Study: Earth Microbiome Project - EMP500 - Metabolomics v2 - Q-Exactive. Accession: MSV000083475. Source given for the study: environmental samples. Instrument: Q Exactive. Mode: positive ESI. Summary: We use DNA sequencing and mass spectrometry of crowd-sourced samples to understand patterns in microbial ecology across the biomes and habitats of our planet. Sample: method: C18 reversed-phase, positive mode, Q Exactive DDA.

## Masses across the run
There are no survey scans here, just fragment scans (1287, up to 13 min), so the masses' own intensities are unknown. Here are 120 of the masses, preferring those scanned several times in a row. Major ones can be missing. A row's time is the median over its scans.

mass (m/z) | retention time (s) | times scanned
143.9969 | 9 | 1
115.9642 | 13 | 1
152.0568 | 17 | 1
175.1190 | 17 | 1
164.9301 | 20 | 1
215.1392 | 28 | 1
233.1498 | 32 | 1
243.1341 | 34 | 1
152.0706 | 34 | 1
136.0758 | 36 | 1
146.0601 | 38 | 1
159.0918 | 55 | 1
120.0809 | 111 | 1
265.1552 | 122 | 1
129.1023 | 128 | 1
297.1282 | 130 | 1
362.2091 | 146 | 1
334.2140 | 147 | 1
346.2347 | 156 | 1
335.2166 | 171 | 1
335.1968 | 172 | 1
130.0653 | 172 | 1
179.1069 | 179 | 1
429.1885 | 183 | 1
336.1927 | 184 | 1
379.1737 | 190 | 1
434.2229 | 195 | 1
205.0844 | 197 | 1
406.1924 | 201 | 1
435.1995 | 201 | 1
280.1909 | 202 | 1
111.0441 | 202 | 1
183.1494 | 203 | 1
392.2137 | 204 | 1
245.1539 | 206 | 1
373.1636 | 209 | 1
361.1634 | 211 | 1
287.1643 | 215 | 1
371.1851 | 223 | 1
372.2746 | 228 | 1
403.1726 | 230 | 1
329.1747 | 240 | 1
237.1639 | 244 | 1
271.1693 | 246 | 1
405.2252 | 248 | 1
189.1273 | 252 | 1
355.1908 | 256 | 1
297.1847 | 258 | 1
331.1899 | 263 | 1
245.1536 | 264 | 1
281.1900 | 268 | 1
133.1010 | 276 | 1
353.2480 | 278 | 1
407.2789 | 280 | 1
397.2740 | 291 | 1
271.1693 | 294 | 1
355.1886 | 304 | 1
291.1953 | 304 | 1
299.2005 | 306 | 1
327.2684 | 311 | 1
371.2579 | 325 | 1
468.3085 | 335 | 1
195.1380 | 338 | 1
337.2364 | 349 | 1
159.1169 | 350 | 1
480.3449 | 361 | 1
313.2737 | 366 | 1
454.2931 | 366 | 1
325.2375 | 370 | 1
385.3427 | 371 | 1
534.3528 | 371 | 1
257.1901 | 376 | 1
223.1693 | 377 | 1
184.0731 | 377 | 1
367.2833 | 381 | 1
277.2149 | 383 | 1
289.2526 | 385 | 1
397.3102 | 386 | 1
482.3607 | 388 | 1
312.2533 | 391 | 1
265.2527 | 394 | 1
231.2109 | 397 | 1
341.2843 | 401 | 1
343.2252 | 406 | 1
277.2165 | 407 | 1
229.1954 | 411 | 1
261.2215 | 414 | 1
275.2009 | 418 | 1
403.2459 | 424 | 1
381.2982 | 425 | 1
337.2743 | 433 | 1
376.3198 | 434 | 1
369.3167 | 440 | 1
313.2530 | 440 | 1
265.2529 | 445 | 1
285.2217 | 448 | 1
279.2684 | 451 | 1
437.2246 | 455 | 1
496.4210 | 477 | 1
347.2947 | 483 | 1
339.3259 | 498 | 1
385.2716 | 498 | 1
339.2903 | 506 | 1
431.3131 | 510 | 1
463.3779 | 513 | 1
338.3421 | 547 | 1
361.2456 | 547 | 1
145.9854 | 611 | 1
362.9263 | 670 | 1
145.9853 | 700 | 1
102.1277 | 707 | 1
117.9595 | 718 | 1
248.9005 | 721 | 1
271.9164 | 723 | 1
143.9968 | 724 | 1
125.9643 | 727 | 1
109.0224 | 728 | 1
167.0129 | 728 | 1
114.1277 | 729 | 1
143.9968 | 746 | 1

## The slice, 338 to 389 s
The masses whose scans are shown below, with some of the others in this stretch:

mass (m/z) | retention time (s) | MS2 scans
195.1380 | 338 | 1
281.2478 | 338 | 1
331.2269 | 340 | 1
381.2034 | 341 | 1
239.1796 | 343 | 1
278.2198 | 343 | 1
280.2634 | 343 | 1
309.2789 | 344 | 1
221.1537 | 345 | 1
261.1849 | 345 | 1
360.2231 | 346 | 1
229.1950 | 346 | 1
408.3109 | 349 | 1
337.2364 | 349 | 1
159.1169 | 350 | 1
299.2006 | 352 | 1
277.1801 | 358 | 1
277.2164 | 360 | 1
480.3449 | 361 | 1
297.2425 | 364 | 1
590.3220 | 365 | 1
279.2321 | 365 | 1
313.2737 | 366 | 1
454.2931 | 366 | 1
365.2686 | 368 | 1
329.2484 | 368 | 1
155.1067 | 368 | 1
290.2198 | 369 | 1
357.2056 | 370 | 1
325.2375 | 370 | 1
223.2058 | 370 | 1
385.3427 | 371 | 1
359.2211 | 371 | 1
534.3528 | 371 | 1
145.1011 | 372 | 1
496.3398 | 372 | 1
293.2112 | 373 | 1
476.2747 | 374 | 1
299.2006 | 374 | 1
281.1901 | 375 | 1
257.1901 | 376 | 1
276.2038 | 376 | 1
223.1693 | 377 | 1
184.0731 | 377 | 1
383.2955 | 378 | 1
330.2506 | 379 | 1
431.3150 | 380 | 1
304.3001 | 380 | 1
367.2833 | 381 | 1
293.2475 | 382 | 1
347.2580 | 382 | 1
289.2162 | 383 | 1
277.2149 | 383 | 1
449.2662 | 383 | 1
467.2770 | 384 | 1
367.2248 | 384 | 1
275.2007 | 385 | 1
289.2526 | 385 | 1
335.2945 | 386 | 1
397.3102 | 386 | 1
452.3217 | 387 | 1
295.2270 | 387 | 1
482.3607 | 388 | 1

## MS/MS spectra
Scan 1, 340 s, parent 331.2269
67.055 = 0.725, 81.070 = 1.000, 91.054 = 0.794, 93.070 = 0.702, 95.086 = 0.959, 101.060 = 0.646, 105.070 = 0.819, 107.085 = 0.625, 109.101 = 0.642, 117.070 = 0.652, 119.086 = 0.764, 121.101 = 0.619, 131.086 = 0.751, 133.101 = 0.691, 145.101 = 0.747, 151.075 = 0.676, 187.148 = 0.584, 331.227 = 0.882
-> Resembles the [M+H-H2O]+ spectrum of FA 18:4;O (m/z 275.2006); the precursor differs by +C3H4O. (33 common, 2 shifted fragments) Ion formula C21H31O3+. The scaffold is a hypothesis.

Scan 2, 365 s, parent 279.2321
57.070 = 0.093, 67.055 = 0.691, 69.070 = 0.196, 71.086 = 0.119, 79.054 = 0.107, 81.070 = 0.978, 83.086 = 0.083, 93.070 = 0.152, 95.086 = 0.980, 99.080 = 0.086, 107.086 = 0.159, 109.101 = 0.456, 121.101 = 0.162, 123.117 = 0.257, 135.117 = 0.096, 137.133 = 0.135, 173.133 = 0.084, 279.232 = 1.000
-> Ion formula C18H31O2+; adduct and structure open. Estimated probability 1.00.

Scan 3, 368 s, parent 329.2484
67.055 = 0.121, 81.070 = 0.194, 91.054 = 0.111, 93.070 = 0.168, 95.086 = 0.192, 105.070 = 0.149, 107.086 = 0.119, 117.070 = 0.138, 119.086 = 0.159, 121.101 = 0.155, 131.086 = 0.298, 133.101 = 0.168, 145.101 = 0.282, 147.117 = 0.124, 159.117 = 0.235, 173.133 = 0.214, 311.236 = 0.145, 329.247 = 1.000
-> Ion formula C22H33O2+; adduct and structure open. Estimated probability 1.00.

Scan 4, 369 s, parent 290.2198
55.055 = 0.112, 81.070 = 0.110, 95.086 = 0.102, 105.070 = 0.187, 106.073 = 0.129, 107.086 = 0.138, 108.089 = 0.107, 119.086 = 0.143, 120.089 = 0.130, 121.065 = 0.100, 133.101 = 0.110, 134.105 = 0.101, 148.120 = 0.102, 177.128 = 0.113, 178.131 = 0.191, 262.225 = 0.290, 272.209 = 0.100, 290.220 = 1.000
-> Mass differences fit H2O to 272.209, CO to 262.225. Ion formula probably C19H29O2+. The selected precursor is its M+1 isotope peak.

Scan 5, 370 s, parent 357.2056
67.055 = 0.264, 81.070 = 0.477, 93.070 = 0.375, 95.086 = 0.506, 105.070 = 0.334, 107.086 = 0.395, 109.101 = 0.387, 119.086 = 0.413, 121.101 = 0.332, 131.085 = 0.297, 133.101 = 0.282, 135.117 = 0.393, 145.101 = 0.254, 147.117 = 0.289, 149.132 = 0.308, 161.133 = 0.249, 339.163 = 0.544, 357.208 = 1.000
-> Low-mass fragments fit 119.086 C9H11+, 109.101 C8H13+, 107.086 C8H11+, 95.086 C7H11+, 81.070 C6H9+. Formula: undetermined. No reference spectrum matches.

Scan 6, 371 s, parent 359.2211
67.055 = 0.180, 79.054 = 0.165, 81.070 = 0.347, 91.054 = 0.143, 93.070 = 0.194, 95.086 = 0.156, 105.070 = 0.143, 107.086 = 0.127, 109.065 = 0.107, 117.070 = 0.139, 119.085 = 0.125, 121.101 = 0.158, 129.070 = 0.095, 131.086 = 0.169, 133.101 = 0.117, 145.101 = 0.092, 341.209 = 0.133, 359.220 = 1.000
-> Mass differences fit H2O to 341.209. Ion formula probably C20H32NaO4+. Estimated probability 0.74.

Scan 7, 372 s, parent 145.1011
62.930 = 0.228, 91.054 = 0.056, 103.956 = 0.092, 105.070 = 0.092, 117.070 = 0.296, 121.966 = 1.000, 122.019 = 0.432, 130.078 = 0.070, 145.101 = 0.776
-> Mass differences fit C2H4 to 117.070. Ion formula C11H13+; adduct and structure open. A better scan would help confirm this. Some main peaks are unassigned, so the spectrum may be mixed.

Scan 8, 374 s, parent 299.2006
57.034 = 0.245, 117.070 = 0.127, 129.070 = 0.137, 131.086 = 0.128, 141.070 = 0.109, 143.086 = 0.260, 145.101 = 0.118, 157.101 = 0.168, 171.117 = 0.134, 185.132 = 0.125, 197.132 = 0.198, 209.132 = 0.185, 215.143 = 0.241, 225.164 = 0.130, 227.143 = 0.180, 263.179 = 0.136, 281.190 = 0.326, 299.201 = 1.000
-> Ion formula C20H27O2+; adduct and structure open. Estimated probability 1.00.

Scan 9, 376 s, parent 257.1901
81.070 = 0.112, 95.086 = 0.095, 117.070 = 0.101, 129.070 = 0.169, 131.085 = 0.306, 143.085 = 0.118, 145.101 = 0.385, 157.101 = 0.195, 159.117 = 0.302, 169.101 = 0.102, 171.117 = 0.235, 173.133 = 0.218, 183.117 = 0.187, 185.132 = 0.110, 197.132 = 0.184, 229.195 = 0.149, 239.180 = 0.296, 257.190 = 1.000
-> Ion formula C18H25O+; adduct and structure open. Estimated probability 1.00.

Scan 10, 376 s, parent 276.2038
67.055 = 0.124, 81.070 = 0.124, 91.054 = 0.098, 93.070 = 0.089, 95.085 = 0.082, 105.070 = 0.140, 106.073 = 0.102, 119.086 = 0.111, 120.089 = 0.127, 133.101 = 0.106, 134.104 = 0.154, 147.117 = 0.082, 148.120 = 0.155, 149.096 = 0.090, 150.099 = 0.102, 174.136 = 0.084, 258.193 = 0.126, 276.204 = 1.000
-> Mass differences fit H2O to 258.193. Ion formula C18H27O2+; adduct and structure open. The selected precursor is its M+1 isotope peak.

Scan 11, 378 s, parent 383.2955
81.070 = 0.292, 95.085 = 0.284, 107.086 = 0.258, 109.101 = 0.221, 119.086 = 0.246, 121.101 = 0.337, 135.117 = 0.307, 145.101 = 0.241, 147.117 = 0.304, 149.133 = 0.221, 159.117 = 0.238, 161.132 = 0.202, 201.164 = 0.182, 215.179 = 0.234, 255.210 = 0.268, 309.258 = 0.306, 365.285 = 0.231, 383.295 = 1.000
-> Mass differences fit H2O to 365.285. Ion formula probably C26H39O2+. A better scan would help confirm this. Estimated probability 0.74.

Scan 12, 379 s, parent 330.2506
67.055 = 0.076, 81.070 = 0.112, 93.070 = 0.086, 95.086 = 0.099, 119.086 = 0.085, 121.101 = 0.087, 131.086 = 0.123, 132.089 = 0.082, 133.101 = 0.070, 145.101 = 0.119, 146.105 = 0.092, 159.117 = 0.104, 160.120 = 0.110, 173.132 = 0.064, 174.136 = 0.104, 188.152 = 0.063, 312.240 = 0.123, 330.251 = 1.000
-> Mass differences fit H2O to 312.240. Ion formula C22H33O2+; adduct and structure open. The selected precursor is its M+1 isotope peak. Estimated probability 0.98.

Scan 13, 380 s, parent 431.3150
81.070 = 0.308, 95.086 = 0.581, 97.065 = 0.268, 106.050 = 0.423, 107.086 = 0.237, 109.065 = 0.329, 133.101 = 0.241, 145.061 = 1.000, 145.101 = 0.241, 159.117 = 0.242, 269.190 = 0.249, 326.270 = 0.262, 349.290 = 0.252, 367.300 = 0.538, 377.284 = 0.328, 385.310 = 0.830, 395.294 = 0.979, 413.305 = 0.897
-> Mass differences fit H2O to 413.305, 2 H2O to 395.294, CH2O2 to 385.310, CH2O2 + H2O to 367.300. Ion formula C27H43O4+; adduct and structure open. A better scan would help confirm this. Estimated probability 0.94.

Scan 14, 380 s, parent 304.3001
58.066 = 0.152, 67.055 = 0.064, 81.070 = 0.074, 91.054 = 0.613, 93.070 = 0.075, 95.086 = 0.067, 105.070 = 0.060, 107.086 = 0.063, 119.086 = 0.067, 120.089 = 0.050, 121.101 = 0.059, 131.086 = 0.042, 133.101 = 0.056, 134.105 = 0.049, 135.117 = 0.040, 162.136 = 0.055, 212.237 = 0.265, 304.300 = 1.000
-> Ion formula C21H38N+; adduct and structure open. A better scan would help confirm this. Estimated probability 0.96.
Candidates, with the chance of each:
  Benzododecinium, CCCCCCCCCCCC[N+](C)(C)Cc1ccccc1 as [M]+: 0.25
  3-benzyl-2-methyl-2-tridecanamine, CCCCCCCCCCC(Cc1ccccc1)C(C)(C)N as [M+H]+: 0.03
  something else: 0.72

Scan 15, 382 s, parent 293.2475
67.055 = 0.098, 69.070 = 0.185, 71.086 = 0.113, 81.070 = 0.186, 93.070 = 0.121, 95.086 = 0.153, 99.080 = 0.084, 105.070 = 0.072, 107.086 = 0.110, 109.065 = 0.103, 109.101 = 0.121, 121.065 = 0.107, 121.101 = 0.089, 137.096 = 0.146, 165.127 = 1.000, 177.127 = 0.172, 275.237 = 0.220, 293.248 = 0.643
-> Ion formula C19H33O2+; adduct and structure open. Estimated probability 1.00.

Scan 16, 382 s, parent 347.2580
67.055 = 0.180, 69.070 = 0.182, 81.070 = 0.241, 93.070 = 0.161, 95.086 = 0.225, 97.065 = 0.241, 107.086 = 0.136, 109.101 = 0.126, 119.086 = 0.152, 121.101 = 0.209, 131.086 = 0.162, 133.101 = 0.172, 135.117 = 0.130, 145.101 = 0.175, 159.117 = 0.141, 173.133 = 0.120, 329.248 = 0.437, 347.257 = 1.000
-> Ion formula C22H35O3+; adduct and structure open. Estimated probability 1.00.

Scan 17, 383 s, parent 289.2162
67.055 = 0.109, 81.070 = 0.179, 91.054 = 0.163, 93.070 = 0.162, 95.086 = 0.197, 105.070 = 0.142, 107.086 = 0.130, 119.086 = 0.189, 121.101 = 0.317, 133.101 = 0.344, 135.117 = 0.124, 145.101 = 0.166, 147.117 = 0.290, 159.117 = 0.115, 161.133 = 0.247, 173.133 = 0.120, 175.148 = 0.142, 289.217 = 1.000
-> Ion formula C19H29O2+; adduct and structure open. Estimated probability 1.00.

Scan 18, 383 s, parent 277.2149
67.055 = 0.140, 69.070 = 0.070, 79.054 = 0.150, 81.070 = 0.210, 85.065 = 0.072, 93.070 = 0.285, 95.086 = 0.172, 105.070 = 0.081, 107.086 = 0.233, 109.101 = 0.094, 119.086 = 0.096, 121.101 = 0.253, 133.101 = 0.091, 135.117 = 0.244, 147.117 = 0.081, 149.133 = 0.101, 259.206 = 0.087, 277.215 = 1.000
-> Ion formula C18H29O2+; adduct and structure open. Estimated probability 1.00.

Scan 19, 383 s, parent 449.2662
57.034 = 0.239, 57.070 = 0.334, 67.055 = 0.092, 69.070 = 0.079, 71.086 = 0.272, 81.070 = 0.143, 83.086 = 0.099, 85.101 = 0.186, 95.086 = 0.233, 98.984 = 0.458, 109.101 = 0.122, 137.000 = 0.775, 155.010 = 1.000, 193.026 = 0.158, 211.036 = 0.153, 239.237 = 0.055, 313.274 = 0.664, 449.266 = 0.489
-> Low-mass fragments fit 95.086 C7H11+, 85.101 C6H13+, 71.086 C5H11+, 57.070 C4H9+, 57.034 C3H5O+. Candidate ion formulas, none certain: C22H42O7P+, score 0.40. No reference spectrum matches.

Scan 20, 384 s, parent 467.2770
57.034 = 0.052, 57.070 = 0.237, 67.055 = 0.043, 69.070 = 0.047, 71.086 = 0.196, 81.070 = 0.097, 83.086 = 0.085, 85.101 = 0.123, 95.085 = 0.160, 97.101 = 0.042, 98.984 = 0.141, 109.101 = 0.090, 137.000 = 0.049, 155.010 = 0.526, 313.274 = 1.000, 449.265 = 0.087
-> Ion formula probably C22H44O8P+. Estimated probability 0.68. Class: Glycerophospholipids.

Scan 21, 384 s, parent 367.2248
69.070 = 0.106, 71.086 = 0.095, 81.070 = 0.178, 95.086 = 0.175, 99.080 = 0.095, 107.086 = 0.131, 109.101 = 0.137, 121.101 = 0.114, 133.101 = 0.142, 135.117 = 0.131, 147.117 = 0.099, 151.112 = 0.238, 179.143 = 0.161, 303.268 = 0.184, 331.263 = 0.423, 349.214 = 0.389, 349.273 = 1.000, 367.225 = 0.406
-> Mass differences fit H2O to 349.214. Ion formula C22H32NaO3+; adduct and structure open. Another ion of the same compound would help confirm this. Estimated probability 0.96.

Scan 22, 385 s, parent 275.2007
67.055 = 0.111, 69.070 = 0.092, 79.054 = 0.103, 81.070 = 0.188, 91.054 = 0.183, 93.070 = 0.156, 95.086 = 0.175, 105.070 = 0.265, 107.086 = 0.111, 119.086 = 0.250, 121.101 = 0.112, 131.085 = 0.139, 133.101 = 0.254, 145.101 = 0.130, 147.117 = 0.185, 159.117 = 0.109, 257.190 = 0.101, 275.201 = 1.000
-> Ion formula C18H27O2+; adduct and structure open. Estimated probability 1.00. Class: Fatty Acyls.

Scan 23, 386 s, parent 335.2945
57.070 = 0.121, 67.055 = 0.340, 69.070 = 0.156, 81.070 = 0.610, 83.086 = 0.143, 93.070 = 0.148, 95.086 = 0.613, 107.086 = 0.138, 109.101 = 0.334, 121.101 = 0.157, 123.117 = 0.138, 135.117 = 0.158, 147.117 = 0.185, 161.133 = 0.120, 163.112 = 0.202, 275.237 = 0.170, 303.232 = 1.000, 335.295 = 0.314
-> Ion formula C22H39O2+; adduct and structure open. Estimated probability 1.00.

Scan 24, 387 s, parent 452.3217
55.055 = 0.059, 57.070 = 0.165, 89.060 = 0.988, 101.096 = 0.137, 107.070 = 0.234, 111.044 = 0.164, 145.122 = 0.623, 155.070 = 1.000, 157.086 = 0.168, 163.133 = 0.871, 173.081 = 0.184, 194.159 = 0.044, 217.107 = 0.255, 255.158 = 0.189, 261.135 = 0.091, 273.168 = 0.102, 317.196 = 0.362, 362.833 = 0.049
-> [M+NH4]+ of C22H42O8, probably Bis[2-(2-butoxyethoxy)ethyl] hexandioate, CCCCOCCOCCOC(=O)CCCCC(=O)OCCOCCOCCCC. Estimated probability 0.71.
Candidates for C22H42O8 [M+NH4]+, with the chance of each:
  Bis[2-(2-butoxyethoxy)ethyl] hexandioate, CCCCOCCOCCOC(=O)CCCCC(=O)OCCOCCOCCCC: 0.71
  bis[2-(2-butoxyethoxy)ethyl] 2-propylpropanedioate, CCCCOCCOCCOC(=O)C(CCC)C(=O)OCCOCCOCCCC: 0.03
  something else: 0.26

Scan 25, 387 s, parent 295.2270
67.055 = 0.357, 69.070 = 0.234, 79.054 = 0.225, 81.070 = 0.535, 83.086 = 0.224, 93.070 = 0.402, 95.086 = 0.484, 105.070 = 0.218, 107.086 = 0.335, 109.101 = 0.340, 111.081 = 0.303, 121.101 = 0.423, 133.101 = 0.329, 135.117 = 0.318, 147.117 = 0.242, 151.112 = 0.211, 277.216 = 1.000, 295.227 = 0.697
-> Ion formula C18H31O3+; adduct and structure open. Estimated probability 1.00.

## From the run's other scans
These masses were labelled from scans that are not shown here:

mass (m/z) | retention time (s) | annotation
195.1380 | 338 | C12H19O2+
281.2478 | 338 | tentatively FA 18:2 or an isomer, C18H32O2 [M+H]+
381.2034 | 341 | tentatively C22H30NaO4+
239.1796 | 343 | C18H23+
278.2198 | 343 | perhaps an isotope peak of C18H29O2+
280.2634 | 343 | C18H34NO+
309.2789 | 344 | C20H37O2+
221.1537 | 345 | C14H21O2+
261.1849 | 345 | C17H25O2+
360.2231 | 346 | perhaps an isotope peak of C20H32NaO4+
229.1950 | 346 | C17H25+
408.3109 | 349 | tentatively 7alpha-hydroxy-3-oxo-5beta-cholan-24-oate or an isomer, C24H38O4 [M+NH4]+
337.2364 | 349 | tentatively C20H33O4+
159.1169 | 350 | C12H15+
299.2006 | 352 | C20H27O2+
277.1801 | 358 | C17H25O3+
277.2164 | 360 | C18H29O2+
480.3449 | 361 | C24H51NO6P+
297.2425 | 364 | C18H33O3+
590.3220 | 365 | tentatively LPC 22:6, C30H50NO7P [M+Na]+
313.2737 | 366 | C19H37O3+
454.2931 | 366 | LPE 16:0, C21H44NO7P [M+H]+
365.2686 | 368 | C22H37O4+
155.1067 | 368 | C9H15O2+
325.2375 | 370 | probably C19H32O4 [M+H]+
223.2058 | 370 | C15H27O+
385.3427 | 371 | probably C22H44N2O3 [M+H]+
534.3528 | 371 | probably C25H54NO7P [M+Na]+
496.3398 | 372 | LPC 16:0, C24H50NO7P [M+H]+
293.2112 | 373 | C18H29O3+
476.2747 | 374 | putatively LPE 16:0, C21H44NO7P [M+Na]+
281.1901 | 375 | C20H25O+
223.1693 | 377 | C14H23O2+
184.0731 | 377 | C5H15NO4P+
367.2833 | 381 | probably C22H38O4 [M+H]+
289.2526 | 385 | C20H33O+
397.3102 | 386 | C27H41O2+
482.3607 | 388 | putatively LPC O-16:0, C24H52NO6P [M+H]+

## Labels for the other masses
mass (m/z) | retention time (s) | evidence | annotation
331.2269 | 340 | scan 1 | C21H31O3+
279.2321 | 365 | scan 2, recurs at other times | C18H31O2+ (perhaps background, or a peak's tail)
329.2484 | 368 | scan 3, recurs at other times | C22H33O2+ (perhaps background, or a peak's tail)
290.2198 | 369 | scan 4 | perhaps an isotope peak of C19H29O2+
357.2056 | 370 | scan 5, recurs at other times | not assigned (perhaps background, or a peak's tail)
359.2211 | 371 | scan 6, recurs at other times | tentatively C20H32NaO4+ (perhaps background, or a peak's tail)
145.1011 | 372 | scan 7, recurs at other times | probably C11H13+ (the spectrum may be mixed) (perhaps background, or a peak's tail)
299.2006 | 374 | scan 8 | C20H27O2+
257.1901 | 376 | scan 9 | C18H25O+
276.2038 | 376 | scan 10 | perhaps an isotope peak of C18H27O2+
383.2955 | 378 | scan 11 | tentatively C26H39O2+
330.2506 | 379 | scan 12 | perhaps an isotope peak of C22H33O2+
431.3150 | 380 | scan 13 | probably C27H43O4+
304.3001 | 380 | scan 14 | probably C21H38N+
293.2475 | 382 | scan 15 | C19H33O2+
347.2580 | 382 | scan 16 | C22H35O3+
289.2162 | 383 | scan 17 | C19H29O2+
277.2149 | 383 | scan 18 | C18H29O2+
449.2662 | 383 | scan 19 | not assigned
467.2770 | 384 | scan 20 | tentatively C22H44O8P+
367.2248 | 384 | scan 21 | probably C22H32NaO3+
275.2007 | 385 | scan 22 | C18H27O2+
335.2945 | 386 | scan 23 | C22H39O2+
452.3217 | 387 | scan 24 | likely Bis[2-(2-butoxyethoxy)ethyl] hexandioate, C22H42O8 [M+NH4]+, usually a lab contaminant
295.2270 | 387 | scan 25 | C18H31O3+